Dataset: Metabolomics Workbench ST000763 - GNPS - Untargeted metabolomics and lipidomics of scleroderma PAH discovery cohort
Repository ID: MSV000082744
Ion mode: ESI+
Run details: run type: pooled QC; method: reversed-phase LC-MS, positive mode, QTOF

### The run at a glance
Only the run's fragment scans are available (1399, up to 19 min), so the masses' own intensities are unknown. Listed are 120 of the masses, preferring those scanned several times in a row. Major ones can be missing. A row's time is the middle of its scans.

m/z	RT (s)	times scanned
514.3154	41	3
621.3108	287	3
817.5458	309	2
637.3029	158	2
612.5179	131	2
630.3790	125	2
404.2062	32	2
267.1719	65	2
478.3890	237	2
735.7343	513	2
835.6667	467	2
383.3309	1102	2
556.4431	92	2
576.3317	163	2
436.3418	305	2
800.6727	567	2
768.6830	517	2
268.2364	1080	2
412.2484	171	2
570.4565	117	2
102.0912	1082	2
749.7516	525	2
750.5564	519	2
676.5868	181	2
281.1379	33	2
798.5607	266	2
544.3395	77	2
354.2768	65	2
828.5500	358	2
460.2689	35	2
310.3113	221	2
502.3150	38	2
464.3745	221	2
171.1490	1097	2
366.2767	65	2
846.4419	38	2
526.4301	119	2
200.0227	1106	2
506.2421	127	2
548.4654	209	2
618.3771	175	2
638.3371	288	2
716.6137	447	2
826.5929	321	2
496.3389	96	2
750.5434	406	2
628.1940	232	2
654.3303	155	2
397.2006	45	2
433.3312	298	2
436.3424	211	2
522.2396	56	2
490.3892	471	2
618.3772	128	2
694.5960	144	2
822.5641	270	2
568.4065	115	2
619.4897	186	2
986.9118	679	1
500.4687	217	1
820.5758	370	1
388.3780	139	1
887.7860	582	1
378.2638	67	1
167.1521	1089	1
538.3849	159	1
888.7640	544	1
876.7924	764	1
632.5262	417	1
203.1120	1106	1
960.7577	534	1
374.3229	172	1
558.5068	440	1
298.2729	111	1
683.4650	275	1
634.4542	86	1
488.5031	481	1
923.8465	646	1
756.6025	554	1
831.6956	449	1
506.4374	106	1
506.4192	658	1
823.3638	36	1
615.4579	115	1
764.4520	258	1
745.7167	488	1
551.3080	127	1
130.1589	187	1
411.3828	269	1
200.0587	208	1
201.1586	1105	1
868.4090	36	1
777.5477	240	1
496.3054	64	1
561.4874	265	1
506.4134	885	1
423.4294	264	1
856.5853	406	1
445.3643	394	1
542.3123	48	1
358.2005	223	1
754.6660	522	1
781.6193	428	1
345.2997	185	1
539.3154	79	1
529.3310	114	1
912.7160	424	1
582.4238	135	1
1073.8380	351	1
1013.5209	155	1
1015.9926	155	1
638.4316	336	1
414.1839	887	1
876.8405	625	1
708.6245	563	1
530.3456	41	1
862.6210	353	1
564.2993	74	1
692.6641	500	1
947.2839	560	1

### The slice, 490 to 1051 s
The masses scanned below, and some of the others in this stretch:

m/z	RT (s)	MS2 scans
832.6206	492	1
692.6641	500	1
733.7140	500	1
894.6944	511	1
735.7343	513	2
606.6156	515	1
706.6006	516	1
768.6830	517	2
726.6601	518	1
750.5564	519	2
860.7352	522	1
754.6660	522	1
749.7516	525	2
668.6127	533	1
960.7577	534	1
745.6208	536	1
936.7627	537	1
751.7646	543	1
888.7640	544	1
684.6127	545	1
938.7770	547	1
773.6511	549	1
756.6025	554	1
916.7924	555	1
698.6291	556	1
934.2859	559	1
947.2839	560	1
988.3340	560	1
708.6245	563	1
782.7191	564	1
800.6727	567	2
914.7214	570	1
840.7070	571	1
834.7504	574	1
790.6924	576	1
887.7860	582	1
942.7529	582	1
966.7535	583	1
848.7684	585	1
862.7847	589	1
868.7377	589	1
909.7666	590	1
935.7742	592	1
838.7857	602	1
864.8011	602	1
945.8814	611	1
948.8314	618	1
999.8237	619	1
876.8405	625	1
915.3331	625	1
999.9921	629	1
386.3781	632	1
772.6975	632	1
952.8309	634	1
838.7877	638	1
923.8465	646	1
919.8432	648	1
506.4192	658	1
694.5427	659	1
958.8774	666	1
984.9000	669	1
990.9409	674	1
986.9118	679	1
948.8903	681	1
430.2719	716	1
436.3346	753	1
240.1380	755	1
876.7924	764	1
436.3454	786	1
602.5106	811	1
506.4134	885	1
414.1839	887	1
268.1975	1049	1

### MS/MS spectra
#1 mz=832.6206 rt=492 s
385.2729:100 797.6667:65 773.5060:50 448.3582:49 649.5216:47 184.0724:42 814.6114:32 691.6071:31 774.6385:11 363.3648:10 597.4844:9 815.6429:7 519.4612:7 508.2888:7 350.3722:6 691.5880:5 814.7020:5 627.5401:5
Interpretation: Ion formula C49H87NO7P+; adduct and structure open. Likely class: Glycerophospholipids.
Peak formulas, by exact mass: 814.6114 C49H85NO6P+ (loss of H2O) | 691.6071 C47H79O3+ (loss of C2H8NO4P) | 627.5401 C41H71O4+ | 363.3648 C25H47O+

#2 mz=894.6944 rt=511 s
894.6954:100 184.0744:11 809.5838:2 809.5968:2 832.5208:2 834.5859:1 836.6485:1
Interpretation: Lipid: PC 44:4 (C52H96NO8P, [M+H]+).
Peak formulas, by exact mass: 894.6954 C52H97NO8P+ precursor | 809.5968 C46H84NO8P+• | 184.0744 C5H15NO4P+

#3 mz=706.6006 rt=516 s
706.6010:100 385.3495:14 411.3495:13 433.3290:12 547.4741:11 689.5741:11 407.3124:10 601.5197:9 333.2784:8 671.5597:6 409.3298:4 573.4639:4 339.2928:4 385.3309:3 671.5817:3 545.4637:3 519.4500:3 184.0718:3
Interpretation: Ion formula C43H80NO6+; adduct and structure open. Likely class: Glycerolipids.
Peak formulas, by exact mass: 706.6010 C43H80NO6+ precursor | 689.5741 C43H77O6+ (loss of NH3) | 671.5597 C43H75O5+ (loss of H2O + NH3) | 601.5197 C39H69O4+ (loss of C4H11NO2) | 547.4741 C35H63O4+ (loss of C8H17NO2) | 411.3495 C25H47O4+ | 385.3495 C27H45O+ | 385.3309 C23H45O4+ | 333.2784 C22H37O2+

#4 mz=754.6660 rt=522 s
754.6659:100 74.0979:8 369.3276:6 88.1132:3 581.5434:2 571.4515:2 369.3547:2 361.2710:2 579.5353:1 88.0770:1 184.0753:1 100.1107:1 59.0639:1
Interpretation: By mass alone: 88.1132 C5H14N+, 88.0770 C4H10NO+.

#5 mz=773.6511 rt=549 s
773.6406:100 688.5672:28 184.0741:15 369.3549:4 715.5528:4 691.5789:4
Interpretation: Fragments are those of a sphingomyelin. Mass fits SM 39:1;O2, C44H89N2O6P, as [M+H]+.
Peak formulas, by exact mass: 688.5672 C39H79NO6P+ (loss of C5H11N) | 369.3549 C27H45+ | 184.0741 C5H15NO4P+

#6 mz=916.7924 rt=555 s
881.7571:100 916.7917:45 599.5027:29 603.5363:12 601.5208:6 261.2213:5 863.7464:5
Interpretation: Ion formula probably C57H106NO7+.
Peak formulas, by exact mass: 916.7917 C57H106NO7+ precursor | 881.7571 C57H101O6+ (loss of H2O + NH3) | 863.7464 C57H99O5+ (loss of 2 H2O + NH3) | 603.5363 C39H71O4+ | 601.5208 C39H69O4+ | 599.5027 C39H67O4+ | 261.2213 C18H29O+

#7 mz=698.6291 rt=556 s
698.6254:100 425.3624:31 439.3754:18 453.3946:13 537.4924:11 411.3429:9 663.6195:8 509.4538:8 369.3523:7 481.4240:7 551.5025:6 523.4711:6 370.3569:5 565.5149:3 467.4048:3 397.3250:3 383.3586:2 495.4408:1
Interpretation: Precursor ion composition C42H84NO6+; no structure assigned.
Peak formulas, by exact mass: 698.6254 C42H84NO6+ precursor | 551.5025 C35H67O4+ (loss of C7H17NO2) | 537.4924 C34H65O4+ (loss of C8H19NO2) | 523.4711 C33H63O4+ (loss of C9H21NO2) | 495.4408 C31H59O4+ | 481.4240 C30H57O4+ | 453.3946 C28H53O4+ | 425.3624 C26H49O4+ | 369.3523 C27H45+

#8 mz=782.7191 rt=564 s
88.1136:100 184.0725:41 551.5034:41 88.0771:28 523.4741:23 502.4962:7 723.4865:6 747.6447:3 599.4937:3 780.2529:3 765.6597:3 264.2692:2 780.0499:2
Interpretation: Level 4: C48H96NO6+.
Peak formulas, by exact mass: 551.5034 C35H67O4+ | 523.4741 C33H63O4+ | 88.0771 C4H10NO+

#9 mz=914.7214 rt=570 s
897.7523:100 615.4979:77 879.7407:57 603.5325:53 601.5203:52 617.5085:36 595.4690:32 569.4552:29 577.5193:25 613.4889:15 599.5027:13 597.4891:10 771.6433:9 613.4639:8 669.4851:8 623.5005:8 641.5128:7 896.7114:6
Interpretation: [M+NH4]+ of TG 56:11, C59H92O6 (rule-based lipid annotation). Only the total of carbons and double bonds is known.
Peak formulas, by exact mass: 896.7114 C59H94NO5+ (loss of H2O) | 771.6433 C56H83O+ | 641.5128 C41H69O5+ | 615.4979 C39H67O5+ | 613.4639 C42H61O3+ | 601.5203 C39H69O4+ | 599.5027 C39H67O4+ | 597.4891 C39H65O4+ | 577.5193 C37H69O4+ | 569.4552 C37H61O4+

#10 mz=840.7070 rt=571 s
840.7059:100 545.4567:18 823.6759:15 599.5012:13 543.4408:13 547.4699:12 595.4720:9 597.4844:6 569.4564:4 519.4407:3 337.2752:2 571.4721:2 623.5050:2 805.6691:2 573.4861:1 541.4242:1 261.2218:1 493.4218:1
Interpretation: Ion formula C53H94NO6+; adduct and structure open. Likely class: Glycerolipids.
Peak formulas, by exact mass: 840.7059 C53H94NO6+ precursor | 805.6691 C53H89O5+ (loss of H2O + NH3) | 623.5050 C41H67O4+ | 595.4720 C39H63O4+ | 571.4721 C37H63O4+ | 569.4564 C37H61O4+ | 545.4567 C35H61O4+ | 543.4408 C35H59O4+ | 541.4242 C35H57O4+ | 519.4407 C33H59O4+ | 337.2752 C21H37O3+ | 261.2218 C18H29O+

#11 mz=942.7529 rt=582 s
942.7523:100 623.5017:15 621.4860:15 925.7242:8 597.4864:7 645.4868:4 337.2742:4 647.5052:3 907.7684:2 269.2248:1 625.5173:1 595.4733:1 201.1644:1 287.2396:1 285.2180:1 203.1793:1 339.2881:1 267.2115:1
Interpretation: Ion formula C61H100NO6+; adduct and structure open. Likely class: Glycerolipids.
Peak formulas, by exact mass: 942.7523 C61H100NO6+ precursor | 647.5052 C43H67O4+ | 645.4868 C43H65O4+ | 625.5173 C41H69O4+ | 623.5017 C41H67O4+ | 597.4864 C39H65O4+ | 595.4733 C39H63O4+ | 337.2742 C21H37O3+ | 287.2396 C20H31O+ | 267.2115 C20H27+ | 203.1793 C15H23+ | 201.1644 C15H21+

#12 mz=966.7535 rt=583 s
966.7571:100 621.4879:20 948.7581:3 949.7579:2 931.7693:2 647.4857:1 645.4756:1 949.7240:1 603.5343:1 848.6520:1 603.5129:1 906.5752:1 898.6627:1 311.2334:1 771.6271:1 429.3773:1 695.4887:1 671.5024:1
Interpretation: Likely formula C63H96O6 ([M+NH4]+, ion C63H100NO6+). Likely class: Glycerolipids.
Peak formulas, by exact mass: 966.7571 C63H100NO6+ precursor | 949.7579 C63H99NO5+• | 771.6271 C52H83O4+ (loss of C11H17NO2) | 671.5024 C45H67O4+ | 647.4857 C46H63O2+ | 621.4879 C41H65O4+ | 603.5343 C39H71O4+ | 603.5129 C42H67O2+ | 429.3773 C29H49O2+

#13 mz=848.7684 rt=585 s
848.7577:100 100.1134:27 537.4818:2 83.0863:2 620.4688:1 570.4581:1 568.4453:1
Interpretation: Ion formula C53H102NO6+; adduct and structure open. Likely class: Glycerolipids.
Peak formulas, by exact mass: 83.0863 C6H11+

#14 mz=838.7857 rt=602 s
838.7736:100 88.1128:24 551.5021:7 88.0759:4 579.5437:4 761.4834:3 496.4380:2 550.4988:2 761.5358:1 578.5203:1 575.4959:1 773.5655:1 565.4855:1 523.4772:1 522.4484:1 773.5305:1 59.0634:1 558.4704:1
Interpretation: Ion formula C52H104NO6+; adduct and structure open. Likely class: Glycerolipids.
Peak formulas, by exact mass: 551.5021 C35H67O4+ | 496.4380 C30H58NO4+

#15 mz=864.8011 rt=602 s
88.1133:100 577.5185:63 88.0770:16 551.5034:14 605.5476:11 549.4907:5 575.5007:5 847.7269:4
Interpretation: Ion formula C54H106NO6+; adduct and structure open. Likely class: Glycerolipids.
Peak formulas, by exact mass: 577.5185 C37H69O4+ | 551.5034 C35H67O4+ | 549.4907 C35H65O4+

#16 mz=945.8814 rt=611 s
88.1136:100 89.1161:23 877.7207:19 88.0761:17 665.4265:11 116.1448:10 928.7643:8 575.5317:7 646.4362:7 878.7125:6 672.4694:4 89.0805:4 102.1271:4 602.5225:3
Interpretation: By mass alone: 116.1448 C7H18N+, 88.0761 C4H10NO+.

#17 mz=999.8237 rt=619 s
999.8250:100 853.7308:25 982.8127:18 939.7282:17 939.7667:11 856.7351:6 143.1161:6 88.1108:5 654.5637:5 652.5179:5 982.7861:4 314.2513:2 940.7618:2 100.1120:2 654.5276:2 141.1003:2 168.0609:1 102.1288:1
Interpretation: Ion formula probably C65H108NO6+. Likely class: Glycerolipids. The selected precursor is its M+1 isotope peak.

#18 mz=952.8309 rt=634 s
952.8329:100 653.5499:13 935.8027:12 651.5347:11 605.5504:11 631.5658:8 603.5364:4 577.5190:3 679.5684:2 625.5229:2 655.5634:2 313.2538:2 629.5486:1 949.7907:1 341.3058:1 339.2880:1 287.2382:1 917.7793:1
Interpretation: Ion formula C61H110NO6+; adduct and structure open. Likely class: Glycerolipids.
Peak formulas, by exact mass: 952.8329 C61H110NO6+ precursor | 679.5684 C45H75O4+ | 653.5499 C43H73O4+ | 651.5347 C43H71O4+ | 631.5658 C41H75O4+ | 625.5229 C41H69O4+ | 605.5504 C39H73O4+ | 603.5364 C39H71O4+ | 577.5190 C37H69O4+ | 341.3058 C21H41O3+ | 313.2538 C22H33O+ | 287.2382 C20H31O+

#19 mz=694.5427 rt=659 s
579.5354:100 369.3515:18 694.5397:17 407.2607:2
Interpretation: Ion formula probably C37H77NO8P+.

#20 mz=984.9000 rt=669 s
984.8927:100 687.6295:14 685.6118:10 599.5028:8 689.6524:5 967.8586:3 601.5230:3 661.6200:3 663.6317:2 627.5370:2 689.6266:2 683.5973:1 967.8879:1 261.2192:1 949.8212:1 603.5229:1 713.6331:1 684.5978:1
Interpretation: Ion formula C63H118NO6+; adduct and structure open. Likely class: Glycerolipids.
Peak formulas, by exact mass: 984.8927 C63H118NO6+ precursor | 687.6295 C45H83O4+ | 685.6118 C45H81O4+ | 683.5973 C45H79O4+ | 663.6317 C43H83O4+ | 661.6200 C43H81O4+ | 627.5370 C41H71O4+ | 601.5230 C39H69O4+ | 599.5028 C39H67O4+

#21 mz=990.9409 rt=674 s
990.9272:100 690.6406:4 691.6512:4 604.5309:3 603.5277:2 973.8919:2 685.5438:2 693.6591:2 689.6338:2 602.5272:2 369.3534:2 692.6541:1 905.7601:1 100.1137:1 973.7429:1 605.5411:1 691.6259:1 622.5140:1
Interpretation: Ion formula C63H124NO6+; adduct and structure open.

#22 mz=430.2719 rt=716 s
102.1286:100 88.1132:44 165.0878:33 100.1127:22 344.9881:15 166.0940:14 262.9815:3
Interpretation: By mass alone: 102.1286 C6H16N+, 100.1127 C6H14N+, 88.1132 C5H14N+.

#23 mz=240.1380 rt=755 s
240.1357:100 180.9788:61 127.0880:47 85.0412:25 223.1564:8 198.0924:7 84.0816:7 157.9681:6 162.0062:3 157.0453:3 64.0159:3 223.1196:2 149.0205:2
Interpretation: Losses from the precursor: C3H6 to 198.0924. By mass alone: 84.0816 C5H10N+.

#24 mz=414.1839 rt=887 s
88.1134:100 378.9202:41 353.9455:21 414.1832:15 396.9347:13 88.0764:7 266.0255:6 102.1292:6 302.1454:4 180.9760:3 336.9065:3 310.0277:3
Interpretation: By mass alone: 102.1292 C6H16N+, 88.1134 C5H14N+, 88.0764 C4H10NO+.

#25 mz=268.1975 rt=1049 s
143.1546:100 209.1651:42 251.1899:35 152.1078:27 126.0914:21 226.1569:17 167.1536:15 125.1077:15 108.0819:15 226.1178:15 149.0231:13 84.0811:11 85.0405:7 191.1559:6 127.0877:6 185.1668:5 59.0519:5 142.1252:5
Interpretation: No annotation.

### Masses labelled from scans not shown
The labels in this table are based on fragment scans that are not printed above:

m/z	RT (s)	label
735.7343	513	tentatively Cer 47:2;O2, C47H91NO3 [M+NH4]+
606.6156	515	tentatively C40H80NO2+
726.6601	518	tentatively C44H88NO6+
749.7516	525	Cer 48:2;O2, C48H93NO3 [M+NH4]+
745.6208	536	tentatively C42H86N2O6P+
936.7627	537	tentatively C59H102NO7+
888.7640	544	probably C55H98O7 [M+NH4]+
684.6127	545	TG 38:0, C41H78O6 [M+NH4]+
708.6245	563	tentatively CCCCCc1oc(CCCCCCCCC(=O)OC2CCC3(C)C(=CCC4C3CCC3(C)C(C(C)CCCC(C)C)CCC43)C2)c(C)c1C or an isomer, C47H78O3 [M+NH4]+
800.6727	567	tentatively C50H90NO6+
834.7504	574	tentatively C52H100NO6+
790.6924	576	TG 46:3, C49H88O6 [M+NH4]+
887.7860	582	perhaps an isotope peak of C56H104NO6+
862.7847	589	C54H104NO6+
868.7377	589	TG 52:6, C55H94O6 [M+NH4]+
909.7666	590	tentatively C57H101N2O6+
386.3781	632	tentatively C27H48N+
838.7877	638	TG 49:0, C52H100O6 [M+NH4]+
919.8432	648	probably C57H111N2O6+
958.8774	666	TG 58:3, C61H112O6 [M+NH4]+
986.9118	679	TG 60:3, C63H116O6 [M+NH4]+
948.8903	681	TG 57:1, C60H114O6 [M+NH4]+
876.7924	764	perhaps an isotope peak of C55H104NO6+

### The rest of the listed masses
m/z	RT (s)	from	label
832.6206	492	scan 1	C49H87NO7P+
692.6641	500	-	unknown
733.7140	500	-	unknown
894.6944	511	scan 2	PC 44:4, C52H96NO8P [M+H]+
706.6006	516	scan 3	C43H80NO6+
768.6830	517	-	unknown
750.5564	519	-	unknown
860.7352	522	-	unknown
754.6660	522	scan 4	unknown
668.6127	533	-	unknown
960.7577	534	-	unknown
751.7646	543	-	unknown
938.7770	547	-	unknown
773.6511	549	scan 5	SM 39:1;O2, C44H89N2O6P [M+H]+
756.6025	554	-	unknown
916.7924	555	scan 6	tentatively C57H106NO7+
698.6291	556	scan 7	C42H84NO6+
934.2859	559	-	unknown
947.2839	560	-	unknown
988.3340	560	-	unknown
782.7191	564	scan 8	C48H96NO6+
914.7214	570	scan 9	TG 56:11, C59H92O6 [M+NH4]+
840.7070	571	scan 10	C53H94NO6+
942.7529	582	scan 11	C61H100NO6+
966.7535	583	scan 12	probably C63H96O6 [M+NH4]+
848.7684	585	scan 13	C53H102NO6+
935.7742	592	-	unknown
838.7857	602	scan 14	C52H104NO6+
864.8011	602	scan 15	C54H106NO6+
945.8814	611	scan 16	unknown
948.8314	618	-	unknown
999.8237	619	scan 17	perhaps an isotope peak of C65H108NO6+
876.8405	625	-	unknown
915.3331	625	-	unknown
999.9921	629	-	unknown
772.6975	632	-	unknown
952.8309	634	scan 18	C61H110NO6+
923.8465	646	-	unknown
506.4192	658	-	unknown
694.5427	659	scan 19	tentatively C37H77NO8P+
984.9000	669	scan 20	C63H118NO6+
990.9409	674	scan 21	probably C63H124NO6+
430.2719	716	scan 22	unknown
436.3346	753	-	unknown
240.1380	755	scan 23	unknown
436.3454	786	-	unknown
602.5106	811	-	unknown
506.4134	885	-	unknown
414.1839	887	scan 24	unknown
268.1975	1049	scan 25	unknown